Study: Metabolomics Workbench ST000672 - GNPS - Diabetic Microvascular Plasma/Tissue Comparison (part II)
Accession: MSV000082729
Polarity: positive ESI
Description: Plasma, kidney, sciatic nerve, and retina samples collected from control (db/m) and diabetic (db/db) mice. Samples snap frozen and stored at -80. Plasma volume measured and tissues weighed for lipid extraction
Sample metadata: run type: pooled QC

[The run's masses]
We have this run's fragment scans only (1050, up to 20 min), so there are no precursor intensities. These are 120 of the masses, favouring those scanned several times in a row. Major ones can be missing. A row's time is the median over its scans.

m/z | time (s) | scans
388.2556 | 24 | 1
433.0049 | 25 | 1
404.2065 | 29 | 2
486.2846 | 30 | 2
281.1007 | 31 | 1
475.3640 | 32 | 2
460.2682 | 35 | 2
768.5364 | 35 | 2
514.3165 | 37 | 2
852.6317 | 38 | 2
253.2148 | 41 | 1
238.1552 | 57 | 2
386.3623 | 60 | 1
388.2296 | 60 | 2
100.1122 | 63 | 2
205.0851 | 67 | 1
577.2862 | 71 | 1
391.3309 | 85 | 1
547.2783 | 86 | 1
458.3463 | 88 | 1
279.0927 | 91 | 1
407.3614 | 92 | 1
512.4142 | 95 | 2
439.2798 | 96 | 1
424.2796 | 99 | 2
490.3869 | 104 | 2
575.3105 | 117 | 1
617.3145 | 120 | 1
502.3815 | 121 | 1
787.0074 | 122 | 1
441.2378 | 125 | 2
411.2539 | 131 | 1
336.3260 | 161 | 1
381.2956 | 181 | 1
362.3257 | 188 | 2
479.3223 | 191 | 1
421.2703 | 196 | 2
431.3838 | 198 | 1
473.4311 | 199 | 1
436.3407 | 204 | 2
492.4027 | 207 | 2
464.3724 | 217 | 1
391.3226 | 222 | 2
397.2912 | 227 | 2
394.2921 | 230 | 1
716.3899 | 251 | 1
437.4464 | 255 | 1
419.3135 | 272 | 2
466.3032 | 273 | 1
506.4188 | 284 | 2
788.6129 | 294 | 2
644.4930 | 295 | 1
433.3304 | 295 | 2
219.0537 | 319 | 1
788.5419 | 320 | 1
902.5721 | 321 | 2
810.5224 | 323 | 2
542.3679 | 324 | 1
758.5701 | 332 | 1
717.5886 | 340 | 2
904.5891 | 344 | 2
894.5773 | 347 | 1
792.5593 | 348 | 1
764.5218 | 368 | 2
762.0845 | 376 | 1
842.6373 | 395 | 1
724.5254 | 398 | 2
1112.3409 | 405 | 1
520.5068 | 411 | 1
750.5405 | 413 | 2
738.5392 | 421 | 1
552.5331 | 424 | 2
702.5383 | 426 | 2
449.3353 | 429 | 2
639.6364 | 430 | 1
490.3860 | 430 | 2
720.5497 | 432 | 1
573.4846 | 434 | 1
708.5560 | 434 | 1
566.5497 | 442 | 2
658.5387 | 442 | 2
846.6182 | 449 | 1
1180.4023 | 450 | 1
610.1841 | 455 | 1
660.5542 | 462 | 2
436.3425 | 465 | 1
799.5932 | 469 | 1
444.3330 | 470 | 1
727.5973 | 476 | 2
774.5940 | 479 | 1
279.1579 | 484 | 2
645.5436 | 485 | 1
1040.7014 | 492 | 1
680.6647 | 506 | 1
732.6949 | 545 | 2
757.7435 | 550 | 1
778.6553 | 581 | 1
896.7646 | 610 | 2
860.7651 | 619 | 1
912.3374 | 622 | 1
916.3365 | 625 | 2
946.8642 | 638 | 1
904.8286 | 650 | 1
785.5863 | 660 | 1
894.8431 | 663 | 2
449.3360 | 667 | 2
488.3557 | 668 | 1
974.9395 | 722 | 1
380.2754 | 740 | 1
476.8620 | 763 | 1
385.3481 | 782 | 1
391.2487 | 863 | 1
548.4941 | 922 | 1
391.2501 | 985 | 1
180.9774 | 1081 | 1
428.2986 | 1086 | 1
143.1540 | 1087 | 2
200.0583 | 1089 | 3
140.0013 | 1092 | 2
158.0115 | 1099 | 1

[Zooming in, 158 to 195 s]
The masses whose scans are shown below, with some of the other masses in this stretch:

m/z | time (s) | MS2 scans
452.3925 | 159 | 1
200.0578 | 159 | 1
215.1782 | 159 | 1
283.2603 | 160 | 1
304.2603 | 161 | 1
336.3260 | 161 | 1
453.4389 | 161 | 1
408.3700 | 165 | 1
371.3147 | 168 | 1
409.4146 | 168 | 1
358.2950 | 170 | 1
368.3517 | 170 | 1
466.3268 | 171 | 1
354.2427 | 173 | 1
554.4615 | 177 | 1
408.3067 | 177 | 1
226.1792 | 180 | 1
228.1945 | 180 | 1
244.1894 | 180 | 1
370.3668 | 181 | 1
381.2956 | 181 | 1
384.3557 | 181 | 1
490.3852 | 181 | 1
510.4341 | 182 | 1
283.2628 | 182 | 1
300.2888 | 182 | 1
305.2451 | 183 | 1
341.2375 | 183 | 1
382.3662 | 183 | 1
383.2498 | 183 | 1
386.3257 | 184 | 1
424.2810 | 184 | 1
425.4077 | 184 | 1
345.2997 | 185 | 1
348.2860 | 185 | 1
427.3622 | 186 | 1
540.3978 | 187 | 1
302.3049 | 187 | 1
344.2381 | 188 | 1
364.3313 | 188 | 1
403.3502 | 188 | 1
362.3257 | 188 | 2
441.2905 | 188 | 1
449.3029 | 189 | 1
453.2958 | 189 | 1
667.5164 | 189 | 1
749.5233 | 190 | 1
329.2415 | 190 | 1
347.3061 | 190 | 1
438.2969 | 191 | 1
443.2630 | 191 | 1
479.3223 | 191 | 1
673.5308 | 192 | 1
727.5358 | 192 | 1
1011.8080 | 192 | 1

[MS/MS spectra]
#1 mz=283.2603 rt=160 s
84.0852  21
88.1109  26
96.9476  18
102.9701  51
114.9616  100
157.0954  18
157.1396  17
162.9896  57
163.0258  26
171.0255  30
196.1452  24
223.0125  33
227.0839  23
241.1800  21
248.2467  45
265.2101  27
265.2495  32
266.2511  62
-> Ion formula probably C18H35O2+. This scan alone may not settle the call.

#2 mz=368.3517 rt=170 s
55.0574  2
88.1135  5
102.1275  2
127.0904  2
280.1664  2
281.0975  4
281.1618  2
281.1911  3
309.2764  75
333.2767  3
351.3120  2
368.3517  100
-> Tentatively the lipid FA 18:1 ester of choline (C23H46NO2, [M]+). This scan alone may not settle the call.
Assigned peaks: 368.3517: C23H46NO2+ (precursor); 309.2764: C20H37O2+ (loss of C3H9N); 88.1135: C5H14N+

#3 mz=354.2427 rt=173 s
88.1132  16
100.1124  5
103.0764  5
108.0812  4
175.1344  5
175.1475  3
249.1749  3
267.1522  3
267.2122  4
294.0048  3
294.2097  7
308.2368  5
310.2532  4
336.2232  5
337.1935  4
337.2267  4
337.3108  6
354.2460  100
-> Neutral losses: CO2 to 310.2532, CH2O2 to 308.2368. By mass alone: 108.0812 C7H10N+, 103.0764 C5H11O2+, 100.1124 C6H14N+, 88.1132 C5H14N+.

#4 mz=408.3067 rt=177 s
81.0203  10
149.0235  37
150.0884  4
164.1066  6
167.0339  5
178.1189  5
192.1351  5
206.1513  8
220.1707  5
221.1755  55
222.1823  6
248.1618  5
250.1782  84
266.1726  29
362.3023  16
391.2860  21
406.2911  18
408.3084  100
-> Ion formula probably C24H42NO4+. This scan alone may not settle the call.
Assigned peaks: 408.3084: C24H42NO4+ (precursor); 391.2860: C24H39O4+ (loss of NH3); 250.1782: C15H24NO2+; 221.1755: C11H25O4+; 220.1707: C14H22NO+; 167.0339: C8H7O4+; 164.1066: C10H14NO+; 149.0235: C8H5O3+

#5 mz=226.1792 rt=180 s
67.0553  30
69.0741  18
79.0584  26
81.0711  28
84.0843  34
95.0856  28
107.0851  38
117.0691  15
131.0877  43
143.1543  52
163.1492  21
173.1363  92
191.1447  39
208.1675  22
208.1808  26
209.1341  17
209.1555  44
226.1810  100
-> Composition C13H24NO2+; not identified further. This scan alone may not settle the call.

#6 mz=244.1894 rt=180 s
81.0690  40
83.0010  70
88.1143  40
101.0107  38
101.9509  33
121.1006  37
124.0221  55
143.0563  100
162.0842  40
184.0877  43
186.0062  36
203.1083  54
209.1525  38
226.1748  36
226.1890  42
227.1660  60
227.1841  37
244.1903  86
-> Composition C13H26NO3+; not identified further. Some main peaks are unassigned, so the spectrum may be mixed.

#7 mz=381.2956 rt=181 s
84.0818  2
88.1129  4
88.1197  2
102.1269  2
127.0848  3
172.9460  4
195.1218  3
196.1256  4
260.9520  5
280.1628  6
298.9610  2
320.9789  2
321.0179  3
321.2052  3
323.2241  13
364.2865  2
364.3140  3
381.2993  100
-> By mass alone: 102.1269 C6H16N+, 88.1129 C5H14N+, 84.0818 C5H10N+.

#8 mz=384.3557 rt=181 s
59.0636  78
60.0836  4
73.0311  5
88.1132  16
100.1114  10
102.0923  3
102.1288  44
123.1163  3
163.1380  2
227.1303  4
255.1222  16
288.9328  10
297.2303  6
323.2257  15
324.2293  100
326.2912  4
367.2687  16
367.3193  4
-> By mass alone: 102.1288 C6H16N+, 100.1114 C6H14N+, 88.1132 C5H14N+.

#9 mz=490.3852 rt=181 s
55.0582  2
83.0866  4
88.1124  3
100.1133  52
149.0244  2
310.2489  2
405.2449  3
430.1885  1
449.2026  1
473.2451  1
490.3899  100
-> C30H52NO4+; most likely C30H51NO4 as [M+H]+. No structure assigned.
Assigned peaks: 490.3899: C30H52NO4+ (precursor); 149.0244: C8H5O3+; 100.1133: C6H14N+; 88.1124: C5H14N+; 83.0866: C6H11+

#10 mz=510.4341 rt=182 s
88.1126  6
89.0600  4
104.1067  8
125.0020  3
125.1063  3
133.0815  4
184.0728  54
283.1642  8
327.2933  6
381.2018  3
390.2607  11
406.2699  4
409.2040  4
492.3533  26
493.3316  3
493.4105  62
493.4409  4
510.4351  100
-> Neutral losses: NH3 to 493.4105. By mass alone: 104.1067 C5H14NO+, 89.0600 C4H9O2+, 88.1126 C5H14N+.

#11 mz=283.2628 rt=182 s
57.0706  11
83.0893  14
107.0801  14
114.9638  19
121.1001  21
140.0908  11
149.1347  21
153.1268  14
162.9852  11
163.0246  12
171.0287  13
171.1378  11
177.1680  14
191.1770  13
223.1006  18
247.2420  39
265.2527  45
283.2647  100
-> Tentatively the lipid FA 18:1 (C18H34O2, [M+H]+).

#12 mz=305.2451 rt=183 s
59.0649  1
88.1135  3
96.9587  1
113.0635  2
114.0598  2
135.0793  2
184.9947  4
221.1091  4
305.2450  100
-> Elutes with scan 11, and the two masses fit one molecule, C18H34O2, as [M+H]+ there and [M+Na]+ here. So this ion is probably C18H34NaO2+.

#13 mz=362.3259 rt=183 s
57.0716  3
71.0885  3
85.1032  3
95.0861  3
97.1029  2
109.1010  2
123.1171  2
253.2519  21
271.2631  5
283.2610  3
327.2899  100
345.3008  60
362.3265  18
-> Probably MG 17:0, C20H40O4, as [M+NH4]+.
Assigned peaks: 362.3265: C20H44NO4+ (precursor); 345.3008: C20H41O4+ (loss of NH3); 327.2899: C20H39O3+ (loss of H2O + NH3); 271.2631: C17H35O2+ (loss of C3H9NO2); 253.2519: C17H33O+

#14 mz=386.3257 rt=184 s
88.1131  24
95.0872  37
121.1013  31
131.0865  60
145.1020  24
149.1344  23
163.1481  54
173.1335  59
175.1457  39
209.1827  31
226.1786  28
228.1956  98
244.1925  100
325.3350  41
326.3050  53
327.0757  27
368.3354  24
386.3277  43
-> Ion formula probably C22H44NO4+. This scan alone may not settle the call.
Assigned peaks: 386.3277: C22H44NO4+ (precursor); 326.3050: C20H40NO2+ (loss of C2H4O2); 244.1925: C13H26NO3+; 228.1956: C13H26NO2+; 226.1786: C13H24NO2+; 173.1335: C13H17+; 163.1481: C12H19+; 145.1020: C11H13+; 131.0865: C10H11+; 121.1013: C9H13+; 88.1131: C5H14N+

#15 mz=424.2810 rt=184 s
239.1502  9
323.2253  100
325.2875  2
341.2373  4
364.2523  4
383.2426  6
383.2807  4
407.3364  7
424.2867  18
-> Ion formula probably C22H43KNO4+. Another ion of the same compound would help confirm this.

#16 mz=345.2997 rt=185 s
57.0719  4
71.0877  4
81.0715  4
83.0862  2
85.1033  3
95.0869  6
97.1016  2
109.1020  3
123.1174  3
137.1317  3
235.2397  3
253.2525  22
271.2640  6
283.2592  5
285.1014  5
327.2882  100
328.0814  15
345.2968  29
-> Comes out with scan 13, and the two masses fit one molecule, C20H40O4, as [M+NH4]+ there and [M+H]+ here. Tentatively the lipid MG 17:0 (C20H40O4, [M+H]+).
Assigned peaks: 345.2968: C20H41O4+ (precursor); 327.2882: C20H39O3+ (loss of H2O); 271.2640: C17H35O2+ (loss of C3H6O2); 253.2525: C17H33O+ (loss of C3H8O3); 95.0869: C7H11+

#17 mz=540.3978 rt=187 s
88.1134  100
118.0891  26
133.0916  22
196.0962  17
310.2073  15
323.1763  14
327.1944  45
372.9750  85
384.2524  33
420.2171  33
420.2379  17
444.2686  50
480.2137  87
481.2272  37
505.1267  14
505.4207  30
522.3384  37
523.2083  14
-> By mass alone: 88.1134 C5H14N+.

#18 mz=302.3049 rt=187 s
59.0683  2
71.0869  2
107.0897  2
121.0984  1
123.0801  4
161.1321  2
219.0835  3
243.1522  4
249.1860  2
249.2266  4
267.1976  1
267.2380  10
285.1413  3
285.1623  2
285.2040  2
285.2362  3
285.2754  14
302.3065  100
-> Ion formula probably C18H40NO2+.

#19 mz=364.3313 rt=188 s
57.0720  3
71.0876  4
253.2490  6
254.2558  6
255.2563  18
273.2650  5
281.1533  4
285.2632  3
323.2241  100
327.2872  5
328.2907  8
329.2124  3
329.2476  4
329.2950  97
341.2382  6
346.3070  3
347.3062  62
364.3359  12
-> Neutral losses: NH3 to 347.3062, H2O + NH3 to 329.2950.

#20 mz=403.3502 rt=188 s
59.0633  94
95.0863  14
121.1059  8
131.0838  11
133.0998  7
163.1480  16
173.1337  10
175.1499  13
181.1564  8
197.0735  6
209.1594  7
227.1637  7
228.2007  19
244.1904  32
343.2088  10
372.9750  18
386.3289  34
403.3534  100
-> By mass alone: 163.1480 C12H19+, 95.0863 C7H11+.

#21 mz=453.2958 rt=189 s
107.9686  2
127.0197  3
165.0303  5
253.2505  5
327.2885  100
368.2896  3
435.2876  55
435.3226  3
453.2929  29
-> C22H46O7P+; most likely C22H45O7P as [M+H]+. No structure assigned.
Possible structures for C22H45O7P [M+H]+ (probability): CCCCCCCCCCCCCCCCC(=O)OCC(O)COP(=O)(OC)OC (in silico): 15%; other: 85%
Assigned peaks: 453.2929: C22H46O7P+ (precursor); 435.2876: C22H44O6P+ (loss of H2O); 327.2885: C20H39O3+; 253.2505: C17H33O+; 165.0303: C5H10O4P+

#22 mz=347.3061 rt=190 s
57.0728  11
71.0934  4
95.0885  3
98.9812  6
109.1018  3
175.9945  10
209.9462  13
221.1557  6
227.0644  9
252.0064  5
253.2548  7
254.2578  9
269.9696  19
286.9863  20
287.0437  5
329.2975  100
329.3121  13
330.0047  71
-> Ion formula probably C20H44O2P+.

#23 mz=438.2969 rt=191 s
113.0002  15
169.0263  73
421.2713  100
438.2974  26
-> Ranked ion formulas (unconfirmed): C21H45NO6P+ 0.81. Under C21H45NO6P+: fragments: 421.2713 C21H42O6P+, 169.0263 C4H10O5P+, 113.0002 CH6O4P+. Neutral losses: NH3 to 421.2713.

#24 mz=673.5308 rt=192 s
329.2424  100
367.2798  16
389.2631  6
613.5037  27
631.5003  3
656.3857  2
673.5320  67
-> Ranked ion formulas (unconfirmed): C37H73N2O8+ 0.08.

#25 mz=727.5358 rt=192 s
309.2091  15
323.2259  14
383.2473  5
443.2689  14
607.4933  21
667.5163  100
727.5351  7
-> Ranked ion formulas (unconfirmed): C40H76N2O7P+ 0.15. Neutral losses: C2H4O2 to 667.5163.

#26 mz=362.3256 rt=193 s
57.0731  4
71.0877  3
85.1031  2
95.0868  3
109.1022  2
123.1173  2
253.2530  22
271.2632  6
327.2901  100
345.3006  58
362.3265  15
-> Probably MG 17:0, C20H40O4, as [M+NH4]+.
Assigned peaks: 362.3265: C20H44NO4+ (precursor); 345.3006: C20H41O4+ (loss of NH3); 327.2901: C20H39O3+ (loss of H2O + NH3); 271.2632: C17H35O2+ (loss of C3H9NO2); 253.2530: C17H33O+

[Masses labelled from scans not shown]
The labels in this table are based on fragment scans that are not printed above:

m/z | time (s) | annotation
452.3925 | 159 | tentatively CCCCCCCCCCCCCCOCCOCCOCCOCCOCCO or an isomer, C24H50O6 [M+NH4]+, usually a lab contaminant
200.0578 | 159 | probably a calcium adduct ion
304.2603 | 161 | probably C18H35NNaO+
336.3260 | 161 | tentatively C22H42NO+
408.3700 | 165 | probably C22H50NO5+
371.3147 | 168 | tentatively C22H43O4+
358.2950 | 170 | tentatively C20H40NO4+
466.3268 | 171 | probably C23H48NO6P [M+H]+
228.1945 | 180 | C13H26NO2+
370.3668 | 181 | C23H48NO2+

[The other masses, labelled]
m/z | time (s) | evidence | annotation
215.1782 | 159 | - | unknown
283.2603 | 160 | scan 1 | tentatively C18H35O2+
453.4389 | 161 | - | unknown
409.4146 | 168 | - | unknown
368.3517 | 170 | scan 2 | tentatively FA 18:1 ester of choline, C23H46NO2 [M]+
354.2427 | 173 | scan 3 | unknown
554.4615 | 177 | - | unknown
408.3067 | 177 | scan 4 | tentatively C24H42NO4+
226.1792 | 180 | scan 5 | probably C13H24NO2+
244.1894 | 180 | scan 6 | probably C13H26NO3+ (the spectrum may be mixed)
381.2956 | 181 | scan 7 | unknown
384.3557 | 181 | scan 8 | unknown
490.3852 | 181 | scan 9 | probably C30H51NO4 [M+H]+
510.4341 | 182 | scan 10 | unknown
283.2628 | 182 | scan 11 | tentatively FA 18:1, C18H34O2 [M+H]+
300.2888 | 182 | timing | probably [M+NH4]+ of the molecule that gives 283.2628 (tentatively FA 18:1)
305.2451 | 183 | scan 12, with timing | probably [M+Na]+ of the molecule that gives 283.2628 (tentatively FA 18:1)
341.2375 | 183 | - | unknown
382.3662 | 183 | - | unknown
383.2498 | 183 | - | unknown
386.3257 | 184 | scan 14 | tentatively C22H44NO4+
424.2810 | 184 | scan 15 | tentatively C22H43KNO4+
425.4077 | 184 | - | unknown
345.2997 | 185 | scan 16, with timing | probably [M+H]+ of the molecule that gives 362.3257 (likely MG 17:0)
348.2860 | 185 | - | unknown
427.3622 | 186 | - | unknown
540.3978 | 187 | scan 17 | unknown
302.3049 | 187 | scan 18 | tentatively C18H40NO2+
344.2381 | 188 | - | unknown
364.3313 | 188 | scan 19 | unknown
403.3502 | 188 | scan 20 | unknown
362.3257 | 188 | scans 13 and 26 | likely MG 17:0, C20H40O4 [M+NH4]+
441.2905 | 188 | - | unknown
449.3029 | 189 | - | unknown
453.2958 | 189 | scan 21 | probably C22H45O7P [M+H]+
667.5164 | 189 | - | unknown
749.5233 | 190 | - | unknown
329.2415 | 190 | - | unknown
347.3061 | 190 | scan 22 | tentatively C20H44O2P+
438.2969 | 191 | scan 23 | unknown
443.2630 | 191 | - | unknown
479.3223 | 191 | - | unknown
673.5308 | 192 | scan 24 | unknown
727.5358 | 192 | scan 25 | unknown
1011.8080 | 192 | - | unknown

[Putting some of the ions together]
- At 182 s, 3 masses probably come from one molecule, tentatively FA 18:1 (C18H34O2): 283.2628 [M+H]+, 305.2451 [M+Na]+ and 300.2888 [M+NH4]+.
- At 188 s, 2 masses probably come from one molecule, likely MG 17:0 (C20H40O4): 362.3257 [M+NH4]+ and 345.2997 [M+H]+.